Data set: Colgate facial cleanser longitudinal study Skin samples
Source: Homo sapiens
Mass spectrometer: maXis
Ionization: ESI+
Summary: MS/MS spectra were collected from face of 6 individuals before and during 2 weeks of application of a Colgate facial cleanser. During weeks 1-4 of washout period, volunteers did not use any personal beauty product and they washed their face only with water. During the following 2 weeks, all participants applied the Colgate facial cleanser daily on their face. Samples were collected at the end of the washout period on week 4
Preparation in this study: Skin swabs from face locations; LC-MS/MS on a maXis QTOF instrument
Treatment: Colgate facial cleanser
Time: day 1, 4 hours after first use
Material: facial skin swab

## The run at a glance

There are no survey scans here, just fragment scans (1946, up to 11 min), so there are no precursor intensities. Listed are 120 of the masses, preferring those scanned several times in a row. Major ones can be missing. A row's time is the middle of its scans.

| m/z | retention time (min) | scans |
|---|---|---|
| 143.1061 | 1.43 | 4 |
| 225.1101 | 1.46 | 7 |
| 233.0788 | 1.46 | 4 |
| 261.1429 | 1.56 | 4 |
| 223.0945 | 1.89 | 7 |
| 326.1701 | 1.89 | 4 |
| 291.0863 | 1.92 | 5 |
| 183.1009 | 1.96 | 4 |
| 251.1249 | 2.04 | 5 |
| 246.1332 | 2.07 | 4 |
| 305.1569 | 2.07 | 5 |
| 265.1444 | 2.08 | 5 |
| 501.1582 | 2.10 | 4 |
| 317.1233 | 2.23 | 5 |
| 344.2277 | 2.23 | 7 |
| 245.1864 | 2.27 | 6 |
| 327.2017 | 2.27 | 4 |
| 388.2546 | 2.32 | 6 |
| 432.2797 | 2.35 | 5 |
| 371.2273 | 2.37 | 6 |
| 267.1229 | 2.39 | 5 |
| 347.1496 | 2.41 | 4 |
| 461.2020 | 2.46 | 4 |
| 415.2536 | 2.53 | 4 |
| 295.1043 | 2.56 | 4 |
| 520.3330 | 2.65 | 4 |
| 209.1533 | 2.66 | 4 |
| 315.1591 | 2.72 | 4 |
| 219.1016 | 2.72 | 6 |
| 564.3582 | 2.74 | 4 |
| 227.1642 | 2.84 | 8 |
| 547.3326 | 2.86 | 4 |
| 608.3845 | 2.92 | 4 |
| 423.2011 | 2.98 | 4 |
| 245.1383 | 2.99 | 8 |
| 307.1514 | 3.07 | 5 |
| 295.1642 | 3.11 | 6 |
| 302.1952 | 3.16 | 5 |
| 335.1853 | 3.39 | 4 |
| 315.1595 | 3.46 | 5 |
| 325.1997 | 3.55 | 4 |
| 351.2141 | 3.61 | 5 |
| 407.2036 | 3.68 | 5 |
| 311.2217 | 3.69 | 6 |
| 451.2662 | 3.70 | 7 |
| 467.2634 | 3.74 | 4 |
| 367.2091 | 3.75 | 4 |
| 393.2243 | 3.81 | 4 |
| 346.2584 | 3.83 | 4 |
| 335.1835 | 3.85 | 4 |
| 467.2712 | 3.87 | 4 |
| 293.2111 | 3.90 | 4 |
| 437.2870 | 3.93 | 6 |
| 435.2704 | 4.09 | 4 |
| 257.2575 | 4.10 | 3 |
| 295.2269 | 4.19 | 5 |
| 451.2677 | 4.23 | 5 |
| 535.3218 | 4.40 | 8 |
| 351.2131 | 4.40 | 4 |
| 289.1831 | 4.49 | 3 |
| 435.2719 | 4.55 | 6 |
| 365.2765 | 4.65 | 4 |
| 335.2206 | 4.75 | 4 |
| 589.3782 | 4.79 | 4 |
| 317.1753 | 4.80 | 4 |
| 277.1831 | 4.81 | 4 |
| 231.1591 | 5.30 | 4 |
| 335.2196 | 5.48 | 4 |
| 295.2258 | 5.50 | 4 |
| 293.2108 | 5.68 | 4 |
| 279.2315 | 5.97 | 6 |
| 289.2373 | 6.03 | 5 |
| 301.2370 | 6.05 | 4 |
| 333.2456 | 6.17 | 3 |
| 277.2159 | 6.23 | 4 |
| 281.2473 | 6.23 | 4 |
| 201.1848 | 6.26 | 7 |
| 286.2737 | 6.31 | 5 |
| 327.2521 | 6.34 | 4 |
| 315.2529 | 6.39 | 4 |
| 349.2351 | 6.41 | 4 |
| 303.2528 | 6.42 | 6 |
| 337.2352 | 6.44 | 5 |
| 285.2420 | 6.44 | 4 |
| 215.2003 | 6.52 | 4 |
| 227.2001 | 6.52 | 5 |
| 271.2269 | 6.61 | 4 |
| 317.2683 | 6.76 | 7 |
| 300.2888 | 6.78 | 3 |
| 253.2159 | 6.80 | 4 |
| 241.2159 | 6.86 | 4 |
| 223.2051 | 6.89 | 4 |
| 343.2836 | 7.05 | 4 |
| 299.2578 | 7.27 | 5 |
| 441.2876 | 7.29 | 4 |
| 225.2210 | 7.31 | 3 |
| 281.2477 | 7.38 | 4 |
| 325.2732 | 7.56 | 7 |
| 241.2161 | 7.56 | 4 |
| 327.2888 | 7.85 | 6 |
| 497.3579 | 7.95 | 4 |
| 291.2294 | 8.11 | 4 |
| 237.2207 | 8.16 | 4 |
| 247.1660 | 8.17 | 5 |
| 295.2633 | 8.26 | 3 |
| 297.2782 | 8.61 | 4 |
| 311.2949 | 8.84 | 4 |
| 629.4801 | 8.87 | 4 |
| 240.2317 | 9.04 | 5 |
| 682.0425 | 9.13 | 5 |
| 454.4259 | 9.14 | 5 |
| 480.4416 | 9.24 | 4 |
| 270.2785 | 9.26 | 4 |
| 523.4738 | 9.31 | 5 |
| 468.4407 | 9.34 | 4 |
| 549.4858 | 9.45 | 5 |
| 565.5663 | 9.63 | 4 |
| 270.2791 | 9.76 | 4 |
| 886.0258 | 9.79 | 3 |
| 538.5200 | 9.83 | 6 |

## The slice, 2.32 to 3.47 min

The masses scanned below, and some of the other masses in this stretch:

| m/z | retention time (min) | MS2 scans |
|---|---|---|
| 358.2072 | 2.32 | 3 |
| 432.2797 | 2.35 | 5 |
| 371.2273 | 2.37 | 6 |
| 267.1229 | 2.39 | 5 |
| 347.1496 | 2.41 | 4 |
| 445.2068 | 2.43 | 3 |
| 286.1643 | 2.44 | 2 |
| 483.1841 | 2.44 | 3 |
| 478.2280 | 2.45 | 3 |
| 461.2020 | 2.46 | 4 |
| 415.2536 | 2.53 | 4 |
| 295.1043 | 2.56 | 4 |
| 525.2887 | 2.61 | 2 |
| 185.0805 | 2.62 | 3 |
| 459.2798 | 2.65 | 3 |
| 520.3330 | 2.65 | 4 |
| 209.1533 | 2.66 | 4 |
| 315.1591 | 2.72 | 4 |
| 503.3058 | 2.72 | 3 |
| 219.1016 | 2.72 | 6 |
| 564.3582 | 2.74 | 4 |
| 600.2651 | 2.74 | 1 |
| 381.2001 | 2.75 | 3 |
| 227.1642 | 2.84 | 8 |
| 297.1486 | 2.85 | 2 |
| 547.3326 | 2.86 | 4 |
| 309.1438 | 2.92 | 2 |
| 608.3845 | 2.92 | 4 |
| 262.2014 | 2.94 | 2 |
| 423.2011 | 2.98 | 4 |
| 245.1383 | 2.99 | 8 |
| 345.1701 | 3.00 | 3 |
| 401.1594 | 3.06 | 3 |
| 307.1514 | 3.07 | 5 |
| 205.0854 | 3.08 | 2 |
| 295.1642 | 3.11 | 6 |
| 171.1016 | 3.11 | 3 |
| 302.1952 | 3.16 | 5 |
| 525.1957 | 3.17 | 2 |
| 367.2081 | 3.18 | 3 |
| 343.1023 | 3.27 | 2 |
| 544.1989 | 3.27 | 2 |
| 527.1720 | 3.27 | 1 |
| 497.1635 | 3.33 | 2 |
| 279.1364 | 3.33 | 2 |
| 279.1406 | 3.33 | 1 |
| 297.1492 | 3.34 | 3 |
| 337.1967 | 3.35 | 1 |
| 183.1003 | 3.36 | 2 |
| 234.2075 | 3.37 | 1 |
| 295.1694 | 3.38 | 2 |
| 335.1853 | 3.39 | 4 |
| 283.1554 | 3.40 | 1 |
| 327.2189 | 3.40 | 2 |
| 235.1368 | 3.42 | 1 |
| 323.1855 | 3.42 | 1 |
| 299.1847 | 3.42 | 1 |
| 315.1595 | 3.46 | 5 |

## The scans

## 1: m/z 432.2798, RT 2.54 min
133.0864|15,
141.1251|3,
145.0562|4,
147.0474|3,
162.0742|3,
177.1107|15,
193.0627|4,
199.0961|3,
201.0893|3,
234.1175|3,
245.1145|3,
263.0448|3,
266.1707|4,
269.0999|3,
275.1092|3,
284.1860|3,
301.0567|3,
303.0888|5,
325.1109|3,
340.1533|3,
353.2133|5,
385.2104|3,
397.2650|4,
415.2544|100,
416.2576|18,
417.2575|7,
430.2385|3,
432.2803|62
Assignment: Ion formula C18H42NO10+; adduct and structure open. Another ion of the same compound would help confirm this.
Annotated peaks:
- 133.0864 C6H13O3+
- 177.1107 C8H17O4+
- 415.2544 C18H39O10+
- 432.2803 precursor

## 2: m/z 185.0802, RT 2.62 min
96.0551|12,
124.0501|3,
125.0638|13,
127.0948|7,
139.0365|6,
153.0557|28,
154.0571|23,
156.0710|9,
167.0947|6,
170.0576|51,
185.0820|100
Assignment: Ion C9H13O4+, likely [M+H]+ of C9H12O4; structure open. Likely class: Phenols.
Annotated peaks:
- 153.0557 C8H9O3+
- 185.0820 precursor

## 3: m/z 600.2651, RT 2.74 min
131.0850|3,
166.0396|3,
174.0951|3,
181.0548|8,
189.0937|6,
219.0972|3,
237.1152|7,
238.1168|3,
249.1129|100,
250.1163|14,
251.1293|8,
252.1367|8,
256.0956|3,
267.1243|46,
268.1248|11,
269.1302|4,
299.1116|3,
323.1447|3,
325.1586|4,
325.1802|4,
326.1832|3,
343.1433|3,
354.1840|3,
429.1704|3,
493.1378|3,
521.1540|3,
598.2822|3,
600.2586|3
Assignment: Ion formula C28H42NO13+; adduct and structure open. Likely class: Lignan glycosides.
Annotated peaks:
- 249.1129 C14H17O4+
- 252.1367 C17H18NO+
- 600.2586 precursor

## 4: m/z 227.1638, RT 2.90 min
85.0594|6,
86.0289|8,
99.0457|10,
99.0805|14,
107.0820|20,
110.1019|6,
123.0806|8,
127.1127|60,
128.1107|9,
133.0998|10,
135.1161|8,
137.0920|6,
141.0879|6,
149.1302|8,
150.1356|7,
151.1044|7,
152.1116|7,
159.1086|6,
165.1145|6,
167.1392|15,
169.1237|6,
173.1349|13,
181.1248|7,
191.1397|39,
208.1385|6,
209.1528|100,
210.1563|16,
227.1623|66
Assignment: Ion C13H23O3+, likely [M+H]+ of C13H22O3; structure open.
Annotated peaks:
- 99.0805 C6H11O+
- 123.0806 C8H11O+
- 127.1127 C8H15O+
- 133.0998 C10H13+
- 135.1161 C10H15+
- 209.1528 C13H21O2+
- 227.1623 precursor

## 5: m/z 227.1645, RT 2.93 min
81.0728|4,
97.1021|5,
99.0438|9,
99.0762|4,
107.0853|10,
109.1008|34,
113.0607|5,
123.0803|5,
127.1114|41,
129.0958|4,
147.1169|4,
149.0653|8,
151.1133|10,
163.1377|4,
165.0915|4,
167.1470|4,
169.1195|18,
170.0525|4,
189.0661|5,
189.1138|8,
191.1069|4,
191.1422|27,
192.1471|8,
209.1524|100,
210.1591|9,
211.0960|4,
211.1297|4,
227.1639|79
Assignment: Ion formula C13H23O3+; adduct and structure open.
Annotated peaks:
- 97.1021 C7H13+
- 99.0438 C5H7O2+
- 107.0853 C8H11+
- 109.1008 C8H13+
- 113.0607 C6H9O2+
- 123.0803 C8H11O+
- 127.1114 C8H15O+
- 147.1169 C11H15+
- 165.0915 C10H13O2+
- 191.1422 C13H19O+
- 209.1524 C13H21O2+
- 227.1639 precursor

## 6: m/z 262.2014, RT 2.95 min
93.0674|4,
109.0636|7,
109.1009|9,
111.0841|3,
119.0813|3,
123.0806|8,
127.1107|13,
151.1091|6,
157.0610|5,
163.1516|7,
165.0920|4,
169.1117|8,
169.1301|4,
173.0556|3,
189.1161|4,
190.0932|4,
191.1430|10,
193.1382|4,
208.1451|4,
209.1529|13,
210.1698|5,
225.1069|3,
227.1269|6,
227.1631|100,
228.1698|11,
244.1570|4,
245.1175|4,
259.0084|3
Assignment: Ion C13H28NO4+, likely [M+NH4]+ of C13H24O4; structure open.
Annotated peaks:
- 109.0636 C7H9O+
- 109.1009 C8H13+
- 123.0806 C8H11O+
- 127.1107 C8H15O+
- 191.1430 C13H19O+
- 209.1529 C13H21O2+
- 227.1631 C13H23O3+

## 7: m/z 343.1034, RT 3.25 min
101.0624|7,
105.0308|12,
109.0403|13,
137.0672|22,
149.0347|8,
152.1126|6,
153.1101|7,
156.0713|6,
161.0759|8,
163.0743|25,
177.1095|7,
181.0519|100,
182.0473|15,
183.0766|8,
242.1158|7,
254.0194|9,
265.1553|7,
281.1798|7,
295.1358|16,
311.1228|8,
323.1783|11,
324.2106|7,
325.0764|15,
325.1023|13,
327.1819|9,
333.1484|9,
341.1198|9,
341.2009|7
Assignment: Ion formula C15H19O9+; adduct and structure open. This scan alone may not settle the call. Some main peaks are unassigned, so the spectrum may be mixed.

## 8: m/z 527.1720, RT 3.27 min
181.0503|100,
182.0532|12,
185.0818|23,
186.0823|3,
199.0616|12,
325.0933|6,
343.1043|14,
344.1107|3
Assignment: [M+H]+ of C24H30O13; a weak lead is COc1cc(C(=O)OCC2OC(Oc3cc(OC)c(OC)c(OC)c3)C(O)C(O)C2O)cc(OC)c1O or something close to it. Likely class: Tannins.
Annotated peaks:
- 181.0503 C9H9O4+
- 185.0818 C9H13O4+
- 325.0933 C15H17O8+
- 343.1043 C15H19O9+
Possible structures for C24H30O13 [M+H]+ (probability):
- COc1cc(C(=O)OCC2OC(Oc3cc(OC)c(OC)c(OC)c3)C(O)C(O)C2O)cc(OC)c1O, p=0.12
- COc1cc(OC)c(OC2OC(COC(=O)c3cc(OC)c(O)c(OC)c3)C(O)C(O)C2O)c(OC)c1 (in silico), p=0.04
- other, p=0.84

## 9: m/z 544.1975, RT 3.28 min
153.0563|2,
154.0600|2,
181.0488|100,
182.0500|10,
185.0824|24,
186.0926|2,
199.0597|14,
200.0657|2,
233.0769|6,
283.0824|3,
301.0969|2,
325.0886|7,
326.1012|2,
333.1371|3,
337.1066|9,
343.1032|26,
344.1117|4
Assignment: Comes out with scan 8, and the two masses fit one molecule, C24H30O13, as [M+H]+ there and [M+NH4]+ here. So this ion is probably C24H34NO13+.
Annotated peaks:
- 181.0488 C9H9O4+
- 199.0597 C9H11O5+
- 325.0886 C15H17O8+
- 343.1032 C15H19O9+

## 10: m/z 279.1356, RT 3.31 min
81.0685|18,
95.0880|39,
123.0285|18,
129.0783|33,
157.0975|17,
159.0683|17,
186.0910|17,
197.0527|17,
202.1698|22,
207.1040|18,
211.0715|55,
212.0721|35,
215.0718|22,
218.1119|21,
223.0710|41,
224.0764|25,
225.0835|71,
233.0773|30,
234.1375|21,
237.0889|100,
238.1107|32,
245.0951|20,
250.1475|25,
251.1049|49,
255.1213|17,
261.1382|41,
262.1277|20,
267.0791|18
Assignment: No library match. Formula: undetermined. Mass differences fit C2H4 to 251.1049, C3H6 to 237.0889.

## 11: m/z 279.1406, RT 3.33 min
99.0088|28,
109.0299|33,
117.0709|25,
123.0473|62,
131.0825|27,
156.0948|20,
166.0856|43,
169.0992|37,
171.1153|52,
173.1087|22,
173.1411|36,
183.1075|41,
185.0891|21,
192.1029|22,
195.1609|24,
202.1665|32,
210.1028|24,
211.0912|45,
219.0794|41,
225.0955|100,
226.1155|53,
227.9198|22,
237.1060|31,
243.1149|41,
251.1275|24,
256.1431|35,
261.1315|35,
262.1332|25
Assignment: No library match. Formula: undetermined. Mass differences fit H2O to 261.1315. Low-mass fragments fit 117.0709 C9H9+.

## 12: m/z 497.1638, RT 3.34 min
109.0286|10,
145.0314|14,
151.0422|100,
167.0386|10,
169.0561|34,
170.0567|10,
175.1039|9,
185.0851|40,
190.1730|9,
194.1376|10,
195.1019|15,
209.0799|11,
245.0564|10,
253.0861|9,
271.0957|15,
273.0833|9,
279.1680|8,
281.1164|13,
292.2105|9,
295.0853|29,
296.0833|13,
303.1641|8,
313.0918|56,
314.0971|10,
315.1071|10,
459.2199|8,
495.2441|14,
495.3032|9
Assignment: Ion formula C23H29O12+; adduct and structure open. This scan alone may not settle the call.

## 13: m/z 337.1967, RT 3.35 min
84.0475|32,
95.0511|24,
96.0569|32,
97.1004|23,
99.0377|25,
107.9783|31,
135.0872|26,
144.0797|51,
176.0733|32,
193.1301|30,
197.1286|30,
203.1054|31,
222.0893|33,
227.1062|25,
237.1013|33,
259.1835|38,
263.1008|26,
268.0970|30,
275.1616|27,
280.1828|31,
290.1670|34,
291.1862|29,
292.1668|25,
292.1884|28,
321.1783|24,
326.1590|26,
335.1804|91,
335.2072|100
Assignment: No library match. Formula: undetermined. Low-mass fragments fit 97.1004 C7H13+.

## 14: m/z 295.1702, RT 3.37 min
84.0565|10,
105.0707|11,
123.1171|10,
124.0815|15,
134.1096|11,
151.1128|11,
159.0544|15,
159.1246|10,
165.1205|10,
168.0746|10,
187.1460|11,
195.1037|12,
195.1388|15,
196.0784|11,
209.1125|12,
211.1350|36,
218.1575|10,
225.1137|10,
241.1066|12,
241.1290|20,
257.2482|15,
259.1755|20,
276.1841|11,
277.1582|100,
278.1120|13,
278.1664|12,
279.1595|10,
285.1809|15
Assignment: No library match. Formula: undetermined. Mass differences fit H2O to 277.1582. Low-mass fragments fit 151.1128 C10H15O+, 123.1171 C9H15+, 105.0707 C8H9+.

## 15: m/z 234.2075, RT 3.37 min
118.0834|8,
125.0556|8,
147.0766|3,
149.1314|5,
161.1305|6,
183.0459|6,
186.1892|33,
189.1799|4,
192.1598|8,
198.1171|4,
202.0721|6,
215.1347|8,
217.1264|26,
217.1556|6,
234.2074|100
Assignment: Ion formula C12H28NO3+; adduct and structure open. This scan alone may not settle the call.

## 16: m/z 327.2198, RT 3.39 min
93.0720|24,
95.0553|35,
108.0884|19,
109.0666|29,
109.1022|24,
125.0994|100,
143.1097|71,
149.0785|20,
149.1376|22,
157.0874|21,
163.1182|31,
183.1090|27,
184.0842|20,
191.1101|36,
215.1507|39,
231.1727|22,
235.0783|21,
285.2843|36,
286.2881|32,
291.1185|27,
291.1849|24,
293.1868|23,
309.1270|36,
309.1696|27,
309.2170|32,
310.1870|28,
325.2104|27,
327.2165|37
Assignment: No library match. Formula: undetermined. Low-mass fragments fit 109.1022 C8H13+.

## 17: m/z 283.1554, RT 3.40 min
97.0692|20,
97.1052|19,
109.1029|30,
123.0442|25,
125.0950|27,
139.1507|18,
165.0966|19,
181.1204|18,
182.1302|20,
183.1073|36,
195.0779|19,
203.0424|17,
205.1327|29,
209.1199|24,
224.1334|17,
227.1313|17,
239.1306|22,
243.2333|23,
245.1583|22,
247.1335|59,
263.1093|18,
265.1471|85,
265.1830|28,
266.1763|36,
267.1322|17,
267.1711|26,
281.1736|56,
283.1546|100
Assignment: Ion formula probably C15H23O5+. This scan alone may not settle the call. Some main peaks are unassigned, so the spectrum may be mixed.

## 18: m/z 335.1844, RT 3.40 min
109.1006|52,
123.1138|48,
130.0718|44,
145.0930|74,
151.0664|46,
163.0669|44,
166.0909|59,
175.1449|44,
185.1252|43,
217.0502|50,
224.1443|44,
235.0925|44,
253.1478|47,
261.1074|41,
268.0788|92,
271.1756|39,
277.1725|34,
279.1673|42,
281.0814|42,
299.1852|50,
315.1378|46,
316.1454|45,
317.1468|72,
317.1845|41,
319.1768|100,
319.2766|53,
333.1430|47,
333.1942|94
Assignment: Ion formula probably C19H27O5+. This scan alone may not settle the call.

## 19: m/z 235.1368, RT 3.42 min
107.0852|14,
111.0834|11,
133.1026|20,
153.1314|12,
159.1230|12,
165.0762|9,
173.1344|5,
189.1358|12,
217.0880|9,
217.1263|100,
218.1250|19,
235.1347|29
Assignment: Ion C11H23O3S+, likely [M+H]+ of C11H22O3S; structure open. This scan alone may not settle the call.
Annotated peaks:
- 107.0852 C8H11+
- 173.1344 C10H21S+
- 217.1263 C11H21O2S+
- 235.1347 precursor

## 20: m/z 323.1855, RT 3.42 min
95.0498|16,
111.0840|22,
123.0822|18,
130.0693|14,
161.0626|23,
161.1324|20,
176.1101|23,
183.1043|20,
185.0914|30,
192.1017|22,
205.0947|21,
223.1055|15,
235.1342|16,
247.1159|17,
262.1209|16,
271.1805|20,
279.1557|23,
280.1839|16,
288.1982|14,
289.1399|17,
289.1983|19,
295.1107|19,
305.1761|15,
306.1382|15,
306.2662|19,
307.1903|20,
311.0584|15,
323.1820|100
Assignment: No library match. Formula: undetermined. Mass differences fit H2O to 305.1761, H2S to 289.1983, C6H10O5 to 161.1324. Low-mass fragments fit 161.1324 C12H17+, 95.0498 C6H7O+.

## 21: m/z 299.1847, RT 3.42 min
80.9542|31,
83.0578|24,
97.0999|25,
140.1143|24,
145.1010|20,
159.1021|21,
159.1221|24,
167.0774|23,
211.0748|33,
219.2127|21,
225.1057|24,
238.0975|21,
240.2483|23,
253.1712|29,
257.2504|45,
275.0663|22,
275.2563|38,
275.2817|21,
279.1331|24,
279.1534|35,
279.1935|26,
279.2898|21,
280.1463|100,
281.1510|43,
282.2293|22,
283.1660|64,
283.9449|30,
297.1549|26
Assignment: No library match. Formula: undetermined. Low-mass fragments fit 145.1010 C11H13+, 97.0999 C7H13+.

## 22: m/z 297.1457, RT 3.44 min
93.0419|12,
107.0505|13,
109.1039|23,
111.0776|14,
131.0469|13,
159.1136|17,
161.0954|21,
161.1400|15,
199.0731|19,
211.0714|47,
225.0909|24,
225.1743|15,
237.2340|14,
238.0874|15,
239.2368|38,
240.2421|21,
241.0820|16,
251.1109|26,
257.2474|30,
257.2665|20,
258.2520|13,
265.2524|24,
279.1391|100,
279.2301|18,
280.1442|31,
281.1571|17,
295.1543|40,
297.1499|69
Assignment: Ion formula C19H21O3+; adduct and structure open. This scan alone may not settle the call. Some main peaks are unassigned, so the spectrum may be mixed.

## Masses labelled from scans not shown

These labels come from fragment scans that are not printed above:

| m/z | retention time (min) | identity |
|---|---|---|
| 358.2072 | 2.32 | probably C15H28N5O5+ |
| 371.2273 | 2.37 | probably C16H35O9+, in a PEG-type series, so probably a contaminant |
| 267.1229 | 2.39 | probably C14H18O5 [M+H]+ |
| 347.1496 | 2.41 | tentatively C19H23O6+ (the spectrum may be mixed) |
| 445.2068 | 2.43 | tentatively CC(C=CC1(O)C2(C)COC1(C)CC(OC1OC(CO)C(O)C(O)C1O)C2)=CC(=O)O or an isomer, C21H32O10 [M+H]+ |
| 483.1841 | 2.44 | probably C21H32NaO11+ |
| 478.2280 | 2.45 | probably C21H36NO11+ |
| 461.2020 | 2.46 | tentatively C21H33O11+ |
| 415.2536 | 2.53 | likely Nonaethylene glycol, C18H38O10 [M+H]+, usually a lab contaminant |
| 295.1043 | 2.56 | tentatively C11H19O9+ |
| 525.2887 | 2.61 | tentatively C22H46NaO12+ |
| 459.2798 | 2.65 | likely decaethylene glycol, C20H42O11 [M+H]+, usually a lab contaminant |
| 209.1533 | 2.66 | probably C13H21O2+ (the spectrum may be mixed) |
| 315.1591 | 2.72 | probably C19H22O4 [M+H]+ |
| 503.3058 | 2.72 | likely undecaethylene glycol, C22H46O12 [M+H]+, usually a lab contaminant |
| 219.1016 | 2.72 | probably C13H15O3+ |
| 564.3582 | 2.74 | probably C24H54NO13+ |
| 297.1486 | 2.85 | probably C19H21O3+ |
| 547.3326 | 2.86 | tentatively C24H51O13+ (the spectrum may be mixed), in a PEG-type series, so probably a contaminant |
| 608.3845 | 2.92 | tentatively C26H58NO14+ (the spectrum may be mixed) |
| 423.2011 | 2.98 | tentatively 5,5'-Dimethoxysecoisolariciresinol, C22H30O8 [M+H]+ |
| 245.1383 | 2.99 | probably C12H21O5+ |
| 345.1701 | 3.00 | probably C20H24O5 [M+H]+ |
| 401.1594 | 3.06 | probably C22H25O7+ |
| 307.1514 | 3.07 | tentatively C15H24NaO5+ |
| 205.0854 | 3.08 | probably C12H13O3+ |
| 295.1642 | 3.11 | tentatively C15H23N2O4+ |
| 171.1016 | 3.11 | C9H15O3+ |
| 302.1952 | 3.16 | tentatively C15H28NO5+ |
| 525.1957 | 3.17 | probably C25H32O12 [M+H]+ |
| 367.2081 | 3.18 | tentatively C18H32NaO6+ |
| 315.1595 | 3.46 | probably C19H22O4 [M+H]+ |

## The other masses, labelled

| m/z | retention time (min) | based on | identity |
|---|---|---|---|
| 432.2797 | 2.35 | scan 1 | probably C18H42NO10+ |
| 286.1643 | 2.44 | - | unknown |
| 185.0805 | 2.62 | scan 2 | probably C9H12O4 [M+H]+ |
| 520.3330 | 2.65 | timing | probably [M+NH4]+ of the molecule that gives 503.3058 (likely undecaethylene glycol), usually a lab contaminant |
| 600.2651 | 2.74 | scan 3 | C28H42NO13+ |
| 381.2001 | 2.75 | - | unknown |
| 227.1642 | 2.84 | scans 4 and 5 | probably C13H22O3 [M+H]+ |
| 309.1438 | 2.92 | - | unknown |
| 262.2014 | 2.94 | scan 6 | probably C13H24O4 [M+NH4]+ |
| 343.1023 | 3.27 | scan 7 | probably C15H19O9+ (the spectrum may be mixed) |
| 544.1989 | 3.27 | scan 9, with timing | probably [M+NH4]+ of the molecule that gives 527.1720 (C24H30O13) |
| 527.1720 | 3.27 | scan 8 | tentatively COc1cc(C(=O)OCC2OC(Oc3cc(OC)c(OC)c(OC)c3)C(O)C(O)C2O)cc(OC)c1O or an isomer, C24H30O13 [M+H]+ |
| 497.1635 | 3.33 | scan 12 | probably C23H29O12+ |
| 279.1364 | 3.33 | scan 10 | unknown |
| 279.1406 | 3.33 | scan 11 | unknown |
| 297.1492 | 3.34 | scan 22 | probably C19H21O3+ (the spectrum may be mixed) |
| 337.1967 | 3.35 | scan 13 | unknown |
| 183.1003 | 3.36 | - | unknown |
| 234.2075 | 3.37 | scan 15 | probably C12H28NO3+ |
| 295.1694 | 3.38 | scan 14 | unknown |
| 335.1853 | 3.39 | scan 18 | tentatively C19H27O5+ |
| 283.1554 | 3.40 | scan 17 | tentatively C15H23O5+ (the spectrum may be mixed) |
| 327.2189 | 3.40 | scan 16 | unknown |
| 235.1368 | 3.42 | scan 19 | probably C11H22O3S [M+H]+ |
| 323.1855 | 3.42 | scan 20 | unknown |
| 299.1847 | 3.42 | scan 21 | unknown |

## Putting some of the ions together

- At 2.72 min, 2 masses probably come from one molecule, likely undecaethylene glycol (C22H46O12), usually a lab contaminant: 503.3058 [M+H]+ and 520.3330 [M+NH4]+.
- At 3.27 min, 2 masses probably come from one molecule, tentatively COc1cc(C(=O)OCC2OC(Oc3cc(OC)c(OC)c(OC)c3)C(O)C(O)C2O)cc(OC)c1O or an isomer (C24H30O13): 527.1720 [M+H]+ and 544.1989 [M+NH4]+.